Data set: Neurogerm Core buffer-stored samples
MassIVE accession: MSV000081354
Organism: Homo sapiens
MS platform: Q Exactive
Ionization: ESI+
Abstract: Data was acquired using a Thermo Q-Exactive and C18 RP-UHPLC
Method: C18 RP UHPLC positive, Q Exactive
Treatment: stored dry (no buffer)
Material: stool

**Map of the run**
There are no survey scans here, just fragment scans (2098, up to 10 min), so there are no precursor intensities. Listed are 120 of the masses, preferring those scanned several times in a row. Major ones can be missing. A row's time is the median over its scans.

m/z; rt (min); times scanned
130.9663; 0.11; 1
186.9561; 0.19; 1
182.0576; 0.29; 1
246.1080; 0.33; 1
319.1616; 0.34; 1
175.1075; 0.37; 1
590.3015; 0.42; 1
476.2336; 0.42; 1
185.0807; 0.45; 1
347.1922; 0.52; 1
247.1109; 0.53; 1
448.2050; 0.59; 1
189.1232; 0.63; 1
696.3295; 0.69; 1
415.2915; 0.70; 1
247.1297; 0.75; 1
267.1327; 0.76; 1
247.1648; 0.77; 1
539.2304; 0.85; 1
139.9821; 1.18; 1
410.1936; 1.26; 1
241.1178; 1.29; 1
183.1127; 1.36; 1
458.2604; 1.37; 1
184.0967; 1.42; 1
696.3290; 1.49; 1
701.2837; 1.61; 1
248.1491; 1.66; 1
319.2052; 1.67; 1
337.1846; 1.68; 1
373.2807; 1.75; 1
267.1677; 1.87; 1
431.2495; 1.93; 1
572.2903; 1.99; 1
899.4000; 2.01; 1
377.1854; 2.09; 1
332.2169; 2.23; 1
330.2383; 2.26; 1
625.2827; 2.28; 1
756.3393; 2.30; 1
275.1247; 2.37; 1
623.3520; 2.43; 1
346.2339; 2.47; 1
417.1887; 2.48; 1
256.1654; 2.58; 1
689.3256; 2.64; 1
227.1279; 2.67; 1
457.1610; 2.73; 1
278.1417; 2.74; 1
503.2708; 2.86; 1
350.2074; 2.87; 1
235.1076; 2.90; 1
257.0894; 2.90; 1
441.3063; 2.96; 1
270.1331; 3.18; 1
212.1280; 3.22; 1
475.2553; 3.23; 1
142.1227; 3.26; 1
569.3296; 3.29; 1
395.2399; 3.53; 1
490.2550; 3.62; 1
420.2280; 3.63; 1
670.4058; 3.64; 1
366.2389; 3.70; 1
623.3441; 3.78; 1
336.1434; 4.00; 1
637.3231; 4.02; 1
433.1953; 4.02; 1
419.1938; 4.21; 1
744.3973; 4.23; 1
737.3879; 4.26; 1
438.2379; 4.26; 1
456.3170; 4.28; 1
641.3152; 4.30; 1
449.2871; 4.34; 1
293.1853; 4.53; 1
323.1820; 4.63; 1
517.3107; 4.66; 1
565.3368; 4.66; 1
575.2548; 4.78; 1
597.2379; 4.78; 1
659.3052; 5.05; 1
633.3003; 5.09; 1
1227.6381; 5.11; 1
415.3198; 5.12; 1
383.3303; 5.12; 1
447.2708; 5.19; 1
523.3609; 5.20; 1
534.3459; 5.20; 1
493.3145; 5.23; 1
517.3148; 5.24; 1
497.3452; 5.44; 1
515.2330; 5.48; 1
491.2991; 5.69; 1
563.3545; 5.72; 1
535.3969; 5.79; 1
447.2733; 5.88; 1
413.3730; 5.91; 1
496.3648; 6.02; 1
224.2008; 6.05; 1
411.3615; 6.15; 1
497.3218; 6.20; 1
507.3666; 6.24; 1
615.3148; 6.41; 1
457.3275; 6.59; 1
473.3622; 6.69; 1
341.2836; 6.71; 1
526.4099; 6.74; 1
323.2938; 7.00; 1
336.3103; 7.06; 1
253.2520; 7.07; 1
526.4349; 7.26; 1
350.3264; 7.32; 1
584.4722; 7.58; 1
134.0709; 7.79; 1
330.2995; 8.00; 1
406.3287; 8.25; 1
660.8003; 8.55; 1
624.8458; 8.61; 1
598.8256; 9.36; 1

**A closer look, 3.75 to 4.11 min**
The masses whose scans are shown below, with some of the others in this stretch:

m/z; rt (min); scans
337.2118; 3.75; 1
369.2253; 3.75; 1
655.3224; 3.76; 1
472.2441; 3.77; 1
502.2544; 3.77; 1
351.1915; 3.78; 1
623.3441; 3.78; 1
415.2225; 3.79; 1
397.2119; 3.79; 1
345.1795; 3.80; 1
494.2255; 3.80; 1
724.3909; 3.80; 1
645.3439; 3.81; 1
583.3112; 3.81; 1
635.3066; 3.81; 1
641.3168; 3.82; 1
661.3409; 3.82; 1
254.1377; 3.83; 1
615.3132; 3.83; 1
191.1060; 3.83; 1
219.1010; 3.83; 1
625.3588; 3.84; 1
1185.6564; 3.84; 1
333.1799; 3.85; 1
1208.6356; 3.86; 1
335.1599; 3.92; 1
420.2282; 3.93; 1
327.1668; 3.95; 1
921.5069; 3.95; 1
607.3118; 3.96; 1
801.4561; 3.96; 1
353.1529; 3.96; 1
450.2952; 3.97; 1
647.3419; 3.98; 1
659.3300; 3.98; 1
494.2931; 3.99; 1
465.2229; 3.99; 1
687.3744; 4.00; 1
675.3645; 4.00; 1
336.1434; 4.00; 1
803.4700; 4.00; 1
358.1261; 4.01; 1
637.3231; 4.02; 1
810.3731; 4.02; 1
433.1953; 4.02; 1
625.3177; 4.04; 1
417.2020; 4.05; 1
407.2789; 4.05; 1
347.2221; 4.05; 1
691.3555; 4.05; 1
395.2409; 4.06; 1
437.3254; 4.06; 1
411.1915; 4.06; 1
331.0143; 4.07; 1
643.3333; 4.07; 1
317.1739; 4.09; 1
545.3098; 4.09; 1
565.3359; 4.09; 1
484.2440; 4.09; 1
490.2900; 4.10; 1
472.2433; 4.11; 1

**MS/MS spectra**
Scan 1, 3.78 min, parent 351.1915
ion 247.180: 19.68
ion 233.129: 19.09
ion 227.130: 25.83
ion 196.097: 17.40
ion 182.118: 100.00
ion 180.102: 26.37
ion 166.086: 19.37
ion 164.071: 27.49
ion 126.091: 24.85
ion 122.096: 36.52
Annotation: Tentative composition C18H27N2O5+. This scan alone may not settle the call. Confidence 0.75.
Annotated peaks:
  122.096 C8H12N+
  126.091 C7H12NO+
  164.071 C9H10NO2+
  166.086 C9H12NO2+
  180.102 C10H14NO2+
  182.118 C10H16NO2+
  196.097 C10H14NO3+
  227.130 C15H17NO+•
  233.129 C13H17N2O2+
  247.180 C15H23N2O+

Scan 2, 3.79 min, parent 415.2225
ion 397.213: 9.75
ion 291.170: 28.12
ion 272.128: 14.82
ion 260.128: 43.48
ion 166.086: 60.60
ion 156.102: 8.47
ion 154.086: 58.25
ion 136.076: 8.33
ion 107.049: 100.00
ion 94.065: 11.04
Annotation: C23H31N2O5+; most likely C23H30N2O5 as [M+H]+. No structure assigned. Confidence 0.81.
Annotated peaks:
  94.065 C6H8N+
  107.049 C7H7O+
  136.076 C8H10NO+
  154.086 C8H12NO2+
  156.102 C8H14NO2+
  166.086 C9H12NO2+
  260.128 C15H18NO3+
  272.128 C16H18NO3+
  291.170 C16H23N2O3+
  397.213 C23H29N2O4+

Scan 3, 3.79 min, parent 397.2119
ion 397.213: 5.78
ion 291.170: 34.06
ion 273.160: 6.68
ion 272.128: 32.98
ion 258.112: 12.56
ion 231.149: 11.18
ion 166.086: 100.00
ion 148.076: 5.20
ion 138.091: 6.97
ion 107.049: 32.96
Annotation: Appears at about the same time as scan 2, and the two masses fit one molecule, C23H30N2O5, as [M+H]+ there and [M+H-H2O]+ here. The ion is then C23H29N2O4+.
Annotated peaks:
  107.049 C7H7O+
  138.091 C8H12NO+
  148.076 C9H10NO+
  166.086 C9H12NO2+
  231.149 C14H19N2O+
  258.112 C15H16NO3+
  272.128 C16H18NO3+
  273.160 C16H21N2O2+
  291.170 C16H23N2O3+
  397.213 precursor

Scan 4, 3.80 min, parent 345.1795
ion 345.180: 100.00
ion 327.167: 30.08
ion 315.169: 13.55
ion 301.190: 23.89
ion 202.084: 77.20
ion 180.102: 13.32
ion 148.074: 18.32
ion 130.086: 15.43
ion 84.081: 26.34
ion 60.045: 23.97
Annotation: Mass differences fit CH2O to 315.169, CO2 to 301.190. Fragments with one fitting formula: 130.086 C6H12NO2+, 84.081 C5H10N+, 60.045 C2H6NO+. Formula: undetermined. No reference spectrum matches.

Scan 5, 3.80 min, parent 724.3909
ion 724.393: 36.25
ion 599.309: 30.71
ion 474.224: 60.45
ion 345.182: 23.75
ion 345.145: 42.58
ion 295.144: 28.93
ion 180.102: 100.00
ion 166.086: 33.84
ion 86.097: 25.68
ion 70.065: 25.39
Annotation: Tentative composition C38H54N5O9+. Confidence 0.50.
Annotated peaks:
  70.065 C4H8N+
  86.097 C5H12N+
  166.086 C9H12NO2+
  180.102 C10H14NO2+
  295.144 C18H19N2O2+
  345.145 C18H21N2O5+
  345.182 C19H25N2O4+
  474.224 C24H32N3O7+
  724.393 precursor

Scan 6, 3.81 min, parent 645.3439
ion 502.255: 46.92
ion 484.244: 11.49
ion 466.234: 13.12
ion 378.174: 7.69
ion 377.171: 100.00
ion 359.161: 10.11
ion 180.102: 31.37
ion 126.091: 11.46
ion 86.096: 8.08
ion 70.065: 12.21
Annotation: C33H49N4O9+; most likely C33H48N4O9 as [M+H]+. No structure assigned. Confidence 0.74.
Annotated peaks:
  70.065 C4H8N+
  86.096 C5H12N+
  126.091 C7H12NO+
  180.102 C10H14NO2+
  359.161 C19H23N2O5+
  377.171 C19H25N2O6+
  466.234 C26H32N3O5+
  484.244 C26H34N3O6+
  502.255 C26H36N3O7+

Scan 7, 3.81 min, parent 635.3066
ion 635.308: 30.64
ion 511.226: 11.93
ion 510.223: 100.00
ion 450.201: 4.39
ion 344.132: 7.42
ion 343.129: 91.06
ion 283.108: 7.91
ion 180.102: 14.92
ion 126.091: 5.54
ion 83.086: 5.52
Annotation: C34H43N4O8+; most likely C34H42N4O8 as [M+H]+. No structure assigned. Confidence 0.97. Class: Tetrapyrroles and derivatives.
Annotated peaks:
  83.086 C6H11+
  126.091 C7H12NO+
  180.102 C10H14NO2+
  283.108 C16H15N2O3+
  343.129 C18H19N2O5+
  450.201 C25H28N3O5+
  510.223 C27H32N3O7+
  635.308 precursor

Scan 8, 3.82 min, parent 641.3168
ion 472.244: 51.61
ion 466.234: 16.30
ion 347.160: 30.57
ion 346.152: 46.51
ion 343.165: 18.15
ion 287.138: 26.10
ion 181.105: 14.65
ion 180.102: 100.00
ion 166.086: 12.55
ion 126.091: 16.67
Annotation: Fragments with one fitting formula: 126.091 C7H12NO+. Formula: undetermined. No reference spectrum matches.

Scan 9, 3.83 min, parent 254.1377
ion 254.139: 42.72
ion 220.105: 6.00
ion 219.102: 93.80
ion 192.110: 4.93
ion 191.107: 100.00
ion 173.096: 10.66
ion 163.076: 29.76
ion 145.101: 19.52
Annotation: Best structure, with high confidence: Ibuprofen carboxy acid, CC(Cc1ccc(C(C)C(=O)O)cc1)C(=O)O (C13H16O4, [M+NH4]+). Confidence 0.92. Class: Phenylpropanoic acids.
Annotated peaks:
  145.101 C11H13+
  163.076 C10H11O2+
  173.096 C12H13O+
  191.107 C12H15O2+
  219.102 C13H15O3+
  254.139 precursor
Possible structures for C13H16O4 [M+NH4]+ (probability):
  Ibuprofen carboxy acid, CC(Cc1ccc(C(C)C(=O)O)cc1)C(=O)O, p=92%
  none of these, p=8%

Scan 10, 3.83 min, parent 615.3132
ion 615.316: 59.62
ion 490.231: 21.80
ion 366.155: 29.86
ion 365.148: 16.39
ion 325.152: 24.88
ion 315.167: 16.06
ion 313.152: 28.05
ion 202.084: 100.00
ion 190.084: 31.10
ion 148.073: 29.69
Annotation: Tentatively Urobilinogen, CCC1=C(C)C(Cc2[nH]c(Cc3[nH]c(CC4NC(=O)C(C)=C4CC)c(C)c3CCC(=O)O)c(CCC(=O)O)c2C)NC1=O (C33H44N4O6, [M+Na]+). Confidence 0.64. Class: Tetrapyrroles and derivatives.
Annotated peaks:
  148.073 C7H11NNaO+
  190.084 C9H13NNaO2+
  202.084 C10H13NNaO2+
  615.316 precursor
Possible structures for C33H44N4O6 [M+Na]+ (probability):
  Urobilinogen, CCC1=C(C)C(Cc2[nH]c(Cc3[nH]c(CC4NC(=O)C(C)=C4CC)c(C)c3CCC(=O)O)c(CCC(=O)O)c2C)NC1=O, p=64%
  CCC1=C(C)C(Cc2[nH]c(Cc3[nH]c(CC4NC(=O)C(CC)=C4C)c(C)c3CCC(=O)O)c(CCC(=O)O)c2C)NC1=O, p=4%
  none of these, p=32%

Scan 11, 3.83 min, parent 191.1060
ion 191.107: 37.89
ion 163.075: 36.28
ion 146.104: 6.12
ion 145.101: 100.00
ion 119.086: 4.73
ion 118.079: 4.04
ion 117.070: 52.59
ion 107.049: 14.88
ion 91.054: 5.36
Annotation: The ion is C12H15O2+. Possibly formed in the source. Confidence 1.00.
Annotated peaks:
  91.054 C7H7+
  107.049 C7H7O+
  117.070 C9H9+
  119.086 C9H11+
  145.101 C11H13+
  163.075 C10H11O2+
  191.107 precursor

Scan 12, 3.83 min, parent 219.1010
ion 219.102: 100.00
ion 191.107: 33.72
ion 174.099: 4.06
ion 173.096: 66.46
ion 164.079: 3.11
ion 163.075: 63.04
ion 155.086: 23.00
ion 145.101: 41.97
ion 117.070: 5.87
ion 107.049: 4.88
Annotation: Comes out with scan 9, and together they fit one molecule, C13H16O4, as [M+NH4]+ there and [M+H-H2O]+ here. That would make the ion C13H15O3+.
Annotated peaks:
  107.049 C7H7O+
  117.070 C9H9+
  145.101 C11H13+
  155.086 C12H11+
  163.075 C10H11O2+
  173.096 C12H13O+
  191.107 C12H15O2+
  219.102 precursor

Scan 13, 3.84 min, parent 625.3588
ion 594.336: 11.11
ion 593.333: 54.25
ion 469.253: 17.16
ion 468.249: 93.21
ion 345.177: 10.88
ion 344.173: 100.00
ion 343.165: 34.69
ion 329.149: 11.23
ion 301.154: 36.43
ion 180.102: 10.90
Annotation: C34H49N4O7+; most likely C34H48N4O7 as [M+H]+. No structure assigned. Confidence 0.98. Class: Tetrapyrroles and derivatives.
Annotated peaks:
  180.102 C10H14NO2+
  301.154 C17H21N2O3+
  329.149 C18H21N2O4+
  343.165 C19H23N2O4+
  344.173 C19H24N2O4+•
  468.249 C26H34N3O5+
  593.333 C33H45N4O6+

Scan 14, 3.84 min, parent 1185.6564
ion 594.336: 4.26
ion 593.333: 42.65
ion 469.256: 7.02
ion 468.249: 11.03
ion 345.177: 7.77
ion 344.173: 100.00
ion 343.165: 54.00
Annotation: Appears at about the same time as scan 10, and together they fit one molecule, C33H44N4O6, as [M+Na]+ there and [2M+H]+ here. That would make the ion C66H89N8O12+.
Annotated peaks:
  344.173 C17H22N5O3+

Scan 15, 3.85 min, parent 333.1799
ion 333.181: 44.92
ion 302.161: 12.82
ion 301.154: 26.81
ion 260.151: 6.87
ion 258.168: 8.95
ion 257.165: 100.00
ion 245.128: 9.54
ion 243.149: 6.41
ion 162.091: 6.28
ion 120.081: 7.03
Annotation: C18H25N2O4+; most likely C18H24N2O4 as [M+H]+. No structure assigned. Confidence 0.98.
Annotated peaks:
  120.081 C8H10N+
  162.091 C10H12NO+
  243.149 C15H19N2O+
  245.128 C14H17N2O2+
  257.165 C16H21N2O+
  301.154 C17H21N2O3+
  302.161 C17H22N2O3+•
  333.181 precursor

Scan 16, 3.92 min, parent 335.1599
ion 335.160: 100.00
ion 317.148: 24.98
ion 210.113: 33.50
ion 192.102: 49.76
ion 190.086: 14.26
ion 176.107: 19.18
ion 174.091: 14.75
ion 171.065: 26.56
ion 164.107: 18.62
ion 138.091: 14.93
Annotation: Tentative composition C17H23N2O5+. Confidence 0.68.
Annotated peaks:
  138.091 C8H12NO+
  164.107 C10H14NO+
  171.065 C8H11O4+
  174.091 C11H12NO+
  176.107 C11H14NO+
  190.086 C11H12NO2+
  192.102 C11H14NO2+
  210.113 C11H16NO3+
  317.148 C17H21N2O4+
  335.160 precursor

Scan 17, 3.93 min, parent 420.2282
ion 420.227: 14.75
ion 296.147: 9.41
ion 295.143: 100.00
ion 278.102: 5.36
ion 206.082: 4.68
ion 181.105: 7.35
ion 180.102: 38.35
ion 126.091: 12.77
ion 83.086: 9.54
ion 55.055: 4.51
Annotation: Tentative composition C25H30N3O3+. This scan alone may not settle the call. Confidence 0.65.
Annotated peaks:
  55.055 C4H7+
  83.086 C6H11+
  126.091 C7H12NO+
  180.102 C10H14NO2+
  206.082 C11H12NO3+
  295.143 C18H19N2O2+
  420.227 precursor

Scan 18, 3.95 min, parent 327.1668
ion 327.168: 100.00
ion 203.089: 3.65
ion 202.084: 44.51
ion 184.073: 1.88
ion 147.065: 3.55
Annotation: Tentative composition C17H24N2NaO3+. Confidence 0.69.
Annotated peaks:
  202.084 C10H13NNaO2+
  327.168 precursor

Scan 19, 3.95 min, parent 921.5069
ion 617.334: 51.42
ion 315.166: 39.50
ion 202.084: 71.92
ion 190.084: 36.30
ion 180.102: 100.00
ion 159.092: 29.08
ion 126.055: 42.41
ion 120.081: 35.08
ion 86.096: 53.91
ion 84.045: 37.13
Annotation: Fragments with one fitting formula: 159.092 C10H11N2+, 120.081 C8H10N+, 86.096 C5H12N+, 84.045 C4H6NO+. Formula: undetermined. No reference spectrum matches.

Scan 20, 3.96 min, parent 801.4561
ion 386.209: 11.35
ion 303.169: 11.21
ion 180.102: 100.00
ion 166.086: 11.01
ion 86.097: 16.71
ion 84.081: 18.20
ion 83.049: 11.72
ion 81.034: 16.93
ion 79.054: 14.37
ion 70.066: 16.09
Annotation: Fragments with one fitting formula: 86.097 C5H12N+, 84.081 C5H10N+, 81.034 C5H5O+, 79.054 C6H7+, 70.066 C4H8N+. Formula: undetermined. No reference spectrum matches.

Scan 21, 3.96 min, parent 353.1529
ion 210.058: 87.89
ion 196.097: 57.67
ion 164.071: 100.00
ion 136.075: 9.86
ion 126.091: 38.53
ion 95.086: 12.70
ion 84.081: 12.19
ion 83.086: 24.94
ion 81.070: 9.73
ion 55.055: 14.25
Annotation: Fragments with one fitting formula: 95.086 C7H11+, 84.081 C5H10N+, 83.086 C6H11+, 81.070 C6H9+, 55.055 C4H7+. Ranked ion formulas (unconfirmed): C17H25N2O4S+ 0.28. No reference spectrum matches.

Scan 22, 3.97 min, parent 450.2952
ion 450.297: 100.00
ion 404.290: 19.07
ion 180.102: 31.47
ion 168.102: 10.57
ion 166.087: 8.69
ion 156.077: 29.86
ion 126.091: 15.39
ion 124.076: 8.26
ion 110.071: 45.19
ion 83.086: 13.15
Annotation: C24H40N3O5+; most likely C24H39N3O5 as [M+H]+. No structure assigned. Confidence 0.82.
Annotated peaks:
  83.086 C6H11+
  110.071 C5H8N3+
  124.076 C7H10NO+
  126.091 C7H12NO+
  156.077 C6H10N3O2+
  166.087 C9H12NO2+
  168.102 C9H14NO2+
  180.102 C10H14NO2+
  404.290 C23H38N3O3+
  450.297 precursor

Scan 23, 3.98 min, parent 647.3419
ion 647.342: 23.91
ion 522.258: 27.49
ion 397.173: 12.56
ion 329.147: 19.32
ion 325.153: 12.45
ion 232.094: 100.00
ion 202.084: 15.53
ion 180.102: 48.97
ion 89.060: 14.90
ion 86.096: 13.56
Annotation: C34H48N4NaO7+; most likely C34H48N4O7 as [M+Na]+. No structure assigned. This scan alone may not settle the call. Confidence 0.71.
Annotated peaks:
  86.096 C5H12N+
  180.102 C10H14NO2+
  202.084 C10H13NNaO2+
  232.094 C11H15NNaO3+
  647.342 precursor

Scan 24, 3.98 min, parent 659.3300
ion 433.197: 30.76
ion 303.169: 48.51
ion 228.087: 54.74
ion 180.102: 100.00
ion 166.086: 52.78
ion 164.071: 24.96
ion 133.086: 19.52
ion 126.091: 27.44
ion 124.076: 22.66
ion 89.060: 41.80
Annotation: Fragments with one fitting formula: 89.060 C4H9O2+. Formula: undetermined. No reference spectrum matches.

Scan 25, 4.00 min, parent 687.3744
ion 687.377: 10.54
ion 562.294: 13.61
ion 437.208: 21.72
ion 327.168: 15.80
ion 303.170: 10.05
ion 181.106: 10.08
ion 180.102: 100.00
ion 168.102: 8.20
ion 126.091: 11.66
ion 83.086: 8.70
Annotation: Fragments with one fitting formula: 83.086 C6H11+. Formula: undetermined. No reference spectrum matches.

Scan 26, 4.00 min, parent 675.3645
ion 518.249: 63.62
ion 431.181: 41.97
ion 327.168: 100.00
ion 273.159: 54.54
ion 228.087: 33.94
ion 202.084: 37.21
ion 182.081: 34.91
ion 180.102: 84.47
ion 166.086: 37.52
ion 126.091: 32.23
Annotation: Formula: undetermined. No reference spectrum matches.

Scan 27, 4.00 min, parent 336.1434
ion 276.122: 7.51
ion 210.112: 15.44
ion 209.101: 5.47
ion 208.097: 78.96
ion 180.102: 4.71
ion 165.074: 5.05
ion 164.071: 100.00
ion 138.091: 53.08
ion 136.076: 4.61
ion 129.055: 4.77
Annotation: The ion is C17H22NO6+. Confidence 0.94.
Annotated peaks:
  129.055 C6H9O3+
  136.076 C8H10NO+
  138.091 C8H12NO+
  164.071 C9H10NO2+
  180.102 C10H14NO2+
  208.097 C11H14NO3+
  210.112 C11H16NO3+
  276.122 C15H18NO4+

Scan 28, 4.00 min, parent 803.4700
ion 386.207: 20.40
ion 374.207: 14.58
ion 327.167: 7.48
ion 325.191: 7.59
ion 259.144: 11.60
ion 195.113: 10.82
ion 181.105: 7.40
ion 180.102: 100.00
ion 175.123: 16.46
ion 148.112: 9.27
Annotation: Fragments with one fitting formula: 148.112 C10H14N+. Formula: undetermined. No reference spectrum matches.

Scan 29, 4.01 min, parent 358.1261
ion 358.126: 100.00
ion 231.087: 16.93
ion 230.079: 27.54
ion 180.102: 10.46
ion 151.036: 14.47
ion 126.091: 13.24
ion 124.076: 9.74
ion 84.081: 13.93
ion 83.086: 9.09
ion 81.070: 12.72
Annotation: Tentative composition C17H21NNaO6+. Confidence 0.59.
Annotated peaks:
  81.070 C6H9+
  83.086 C6H11+
  84.081 C5H10N+
  124.076 C7H10NO+
  126.091 C7H12NO+
  151.036 C6H8NaO3+
  180.102 C10H14NO2+
  230.079 C11H13NNaO3+
  231.087 C10H15O6+
  358.126 precursor

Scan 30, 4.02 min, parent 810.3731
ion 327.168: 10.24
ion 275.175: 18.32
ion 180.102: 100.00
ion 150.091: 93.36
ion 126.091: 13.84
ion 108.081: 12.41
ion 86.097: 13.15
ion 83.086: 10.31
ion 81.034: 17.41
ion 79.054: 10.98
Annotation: Fragments with one fitting formula: 108.081 C7H10N+, 86.097 C5H12N+, 83.086 C6H11+, 81.034 C5H5O+, 79.054 C6H7+. Formula: undetermined. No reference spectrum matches.

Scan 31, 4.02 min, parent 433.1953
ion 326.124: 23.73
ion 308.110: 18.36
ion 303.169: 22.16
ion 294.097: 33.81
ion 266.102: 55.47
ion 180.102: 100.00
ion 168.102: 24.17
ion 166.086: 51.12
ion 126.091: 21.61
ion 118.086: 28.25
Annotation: C22H29N2O7+; most likely C22H28N2O7 as [M+H]+. No structure assigned. Confidence 0.74.
Annotated peaks:
  118.086 C5H12NO2+
  126.091 C7H12NO+
  166.086 C9H12NO2+
  168.102 C9H14NO2+
  180.102 C10H14NO2+
  266.102 C13H16NO5+
  294.097 C14H16NO6+
  303.169 C17H23N2O3+
  326.124 C15H20NO7+

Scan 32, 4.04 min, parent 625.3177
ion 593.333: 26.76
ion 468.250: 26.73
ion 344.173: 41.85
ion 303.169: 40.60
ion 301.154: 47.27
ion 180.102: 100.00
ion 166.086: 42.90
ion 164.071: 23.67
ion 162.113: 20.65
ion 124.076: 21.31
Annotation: Fragments with one fitting formula: 162.113 C7H16NO3+, 124.076 C7H10NO+. Formula: undetermined. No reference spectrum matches.

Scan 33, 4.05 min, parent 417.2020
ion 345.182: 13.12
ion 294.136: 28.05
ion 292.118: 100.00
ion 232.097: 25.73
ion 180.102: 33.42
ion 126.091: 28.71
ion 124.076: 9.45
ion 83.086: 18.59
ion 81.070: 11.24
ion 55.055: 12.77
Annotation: Fragments with one fitting formula: 124.076 C7H10NO+, 83.086 C6H11+, 81.070 C6H9+, 55.055 C4H7+. Ranked ion formulas (unconfirmed): C22H29N2O6+ 0.25. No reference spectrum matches.

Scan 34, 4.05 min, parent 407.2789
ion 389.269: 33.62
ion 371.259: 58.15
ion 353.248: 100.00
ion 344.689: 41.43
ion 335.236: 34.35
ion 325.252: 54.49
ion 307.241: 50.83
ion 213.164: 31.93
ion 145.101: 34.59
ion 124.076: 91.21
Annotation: Mass differences fit H2O to 389.269, 2 H2O to 371.259, 3 H2O to 353.248. Fragments with one fitting formula: 145.101 C11H13+. Formula: undetermined. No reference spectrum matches.

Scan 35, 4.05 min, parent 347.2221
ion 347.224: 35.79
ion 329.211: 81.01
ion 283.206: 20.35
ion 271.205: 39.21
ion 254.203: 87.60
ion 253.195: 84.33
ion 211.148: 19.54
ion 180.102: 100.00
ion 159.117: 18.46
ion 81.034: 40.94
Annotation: The ion is C21H31O4+. Confidence 0.99. Class: Steroids and steroid derivatives.
Annotated peaks:
  81.034 C5H5O+
  159.117 C12H15+
  211.148 C16H19+
  253.195 C19H25+
  254.203 C19H26+•
  271.205 C19H27O+
  283.206 C20H27O+
  329.211 C21H29O3+
  347.224 precursor

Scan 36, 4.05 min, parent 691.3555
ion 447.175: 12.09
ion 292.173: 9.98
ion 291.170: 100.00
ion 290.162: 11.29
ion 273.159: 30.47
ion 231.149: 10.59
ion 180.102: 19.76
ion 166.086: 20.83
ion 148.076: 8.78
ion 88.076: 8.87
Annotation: Fragments with one fitting formula: 88.076 C4H10NO+. Formula: undetermined. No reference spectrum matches.

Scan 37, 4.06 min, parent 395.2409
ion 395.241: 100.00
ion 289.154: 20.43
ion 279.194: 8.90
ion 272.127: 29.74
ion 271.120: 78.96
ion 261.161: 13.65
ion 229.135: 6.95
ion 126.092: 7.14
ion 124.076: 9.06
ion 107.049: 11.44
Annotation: Fragments with one fitting formula: 126.092 C7H12NO+, 124.076 C7H10NO+. Formula: undetermined. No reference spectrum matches.

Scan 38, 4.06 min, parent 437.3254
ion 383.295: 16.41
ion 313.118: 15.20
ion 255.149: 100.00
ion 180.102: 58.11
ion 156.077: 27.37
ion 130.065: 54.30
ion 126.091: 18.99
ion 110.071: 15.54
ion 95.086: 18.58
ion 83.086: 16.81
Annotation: Mass differences fit 3 H2O to 383.295. Fragments with one fitting formula: 130.065 C9H8N+, 95.086 C7H11+, 83.086 C6H11+. Formula: undetermined. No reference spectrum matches.

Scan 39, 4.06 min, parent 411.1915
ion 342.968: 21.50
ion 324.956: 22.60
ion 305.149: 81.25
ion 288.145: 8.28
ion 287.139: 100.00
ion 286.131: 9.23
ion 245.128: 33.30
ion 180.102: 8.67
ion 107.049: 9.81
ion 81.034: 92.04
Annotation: C23H27N2O5+; most likely C23H26N2O5 as [M+H]+. No structure assigned. Confidence 0.72.
Annotated peaks:
  81.034 C5H5O+
  107.049 C7H7O+
  180.102 C10H14NO2+
  245.128 C14H17N2O2+
  287.139 C16H19N2O3+
  305.149 C16H21N2O4+

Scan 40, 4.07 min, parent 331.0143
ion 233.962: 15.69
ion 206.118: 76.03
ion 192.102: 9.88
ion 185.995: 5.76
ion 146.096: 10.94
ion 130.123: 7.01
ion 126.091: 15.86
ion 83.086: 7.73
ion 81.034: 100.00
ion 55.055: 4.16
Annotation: C12H12ClN2O5S+; most likely C12H11ClN2O5S as [M+H]+. No structure assigned. Confidence 0.98.
Annotated peaks:
  55.055 C4H7+
  81.034 C5H5O+
  146.096 C10H12N+
  185.995 C7H5ClNO3+
  233.962 C7H5ClNO4S+

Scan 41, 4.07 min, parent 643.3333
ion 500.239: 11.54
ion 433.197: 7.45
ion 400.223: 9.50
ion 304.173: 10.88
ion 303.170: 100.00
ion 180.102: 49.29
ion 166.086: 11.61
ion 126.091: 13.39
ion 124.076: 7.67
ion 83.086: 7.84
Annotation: C33H47N4O9+; most likely C33H46N4O9 as [M+H]+. No structure assigned. This scan alone may not settle the call. Confidence 0.75.
Annotated peaks:
  83.086 C6H11+
  124.076 C7H10NO+
  126.091 C7H12NO+
  166.086 C9H12NO2+
  180.102 C10H14NO2+
  303.170 C17H23N2O3+
  400.223 C22H30N3O4+
  433.197 C22H29N2O7+
  500.239 C26H34N3O7+

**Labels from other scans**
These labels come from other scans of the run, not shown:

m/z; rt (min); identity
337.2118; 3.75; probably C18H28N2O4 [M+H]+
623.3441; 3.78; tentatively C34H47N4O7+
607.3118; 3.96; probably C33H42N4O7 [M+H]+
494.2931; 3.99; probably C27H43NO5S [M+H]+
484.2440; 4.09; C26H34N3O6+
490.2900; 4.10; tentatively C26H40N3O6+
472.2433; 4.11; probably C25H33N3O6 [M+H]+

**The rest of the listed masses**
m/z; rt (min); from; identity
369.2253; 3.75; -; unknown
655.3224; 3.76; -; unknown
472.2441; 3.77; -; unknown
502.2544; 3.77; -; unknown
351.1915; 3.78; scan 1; tentatively C18H27N2O5+
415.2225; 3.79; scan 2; probably C23H30N2O5 [M+H]+
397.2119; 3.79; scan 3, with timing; probably [M+H-H2O]+ of the molecule that gives 415.2225 (C23H30N2O5)
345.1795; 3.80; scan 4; unknown
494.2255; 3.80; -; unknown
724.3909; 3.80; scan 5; tentatively C38H54N5O9+
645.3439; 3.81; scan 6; probably C33H48N4O9 [M+H]+
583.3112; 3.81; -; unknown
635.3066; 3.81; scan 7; probably C34H42N4O8 [M+H]+
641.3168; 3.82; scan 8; unknown
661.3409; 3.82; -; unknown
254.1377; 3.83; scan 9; Ibuprofen carboxy acid, C13H16O4 [M+NH4]+
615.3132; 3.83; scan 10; tentatively Urobilinogen, C33H44N4O6 [M+Na]+
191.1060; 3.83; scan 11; C12H15O2+
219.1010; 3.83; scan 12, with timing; probably [M+H-H2O]+ of the molecule that gives 254.1377 (Ibuprofen carboxy acid)
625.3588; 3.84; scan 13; probably C34H48N4O7 [M+H]+
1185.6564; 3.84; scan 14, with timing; probably [2M+H]+ of the molecule that gives 615.3132 (tentatively Urobilinogen)
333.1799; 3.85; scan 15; probably C18H24N2O4 [M+H]+
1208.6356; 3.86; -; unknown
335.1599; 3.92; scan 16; tentatively C17H23N2O5+
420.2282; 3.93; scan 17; tentatively C25H30N3O3+
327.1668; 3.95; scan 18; tentatively C17H24N2NaO3+
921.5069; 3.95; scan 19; unknown
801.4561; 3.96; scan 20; unknown
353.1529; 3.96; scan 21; unknown
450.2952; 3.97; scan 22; probably C24H39N3O5 [M+H]+
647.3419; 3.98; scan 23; probably C34H48N4O7 [M+Na]+
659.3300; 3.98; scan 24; unknown
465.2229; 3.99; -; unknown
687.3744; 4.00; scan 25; unknown
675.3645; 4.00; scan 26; unknown
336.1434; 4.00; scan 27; C17H22NO6+
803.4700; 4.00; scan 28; unknown
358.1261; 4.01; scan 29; tentatively C17H21NNaO6+
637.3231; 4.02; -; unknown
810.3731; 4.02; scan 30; unknown
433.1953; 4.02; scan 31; probably C22H28N2O7 [M+H]+
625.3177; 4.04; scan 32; unknown
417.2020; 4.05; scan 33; unknown
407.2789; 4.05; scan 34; unknown
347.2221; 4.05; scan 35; C21H31O4+
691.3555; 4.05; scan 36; unknown
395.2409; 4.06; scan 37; unknown
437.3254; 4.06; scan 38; unknown
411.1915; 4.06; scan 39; probably C23H26N2O5 [M+H]+
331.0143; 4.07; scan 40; probably C12H11ClN2O5S [M+H]+
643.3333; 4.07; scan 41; probably C33H46N4O9 [M+H]+
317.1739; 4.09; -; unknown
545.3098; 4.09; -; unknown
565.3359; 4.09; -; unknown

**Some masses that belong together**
- At 3.79 min, 2 masses probably come from one molecule, C23H30N2O5: 415.2225 [M+H]+ and 397.2119 [M+H-H2O]+.
- At 3.83 min, 2 masses probably come from one molecule, Ibuprofen carboxy acid (C13H16O4): 254.1377 [M+NH4]+ and 219.1010 [M+H-H2O]+.
- At 3.83 min, 2 masses probably come from one molecule, tentatively Urobilinogen (C33H44N4O6): 615.3132 [M+Na]+ and 1185.6564 [2M+H]+.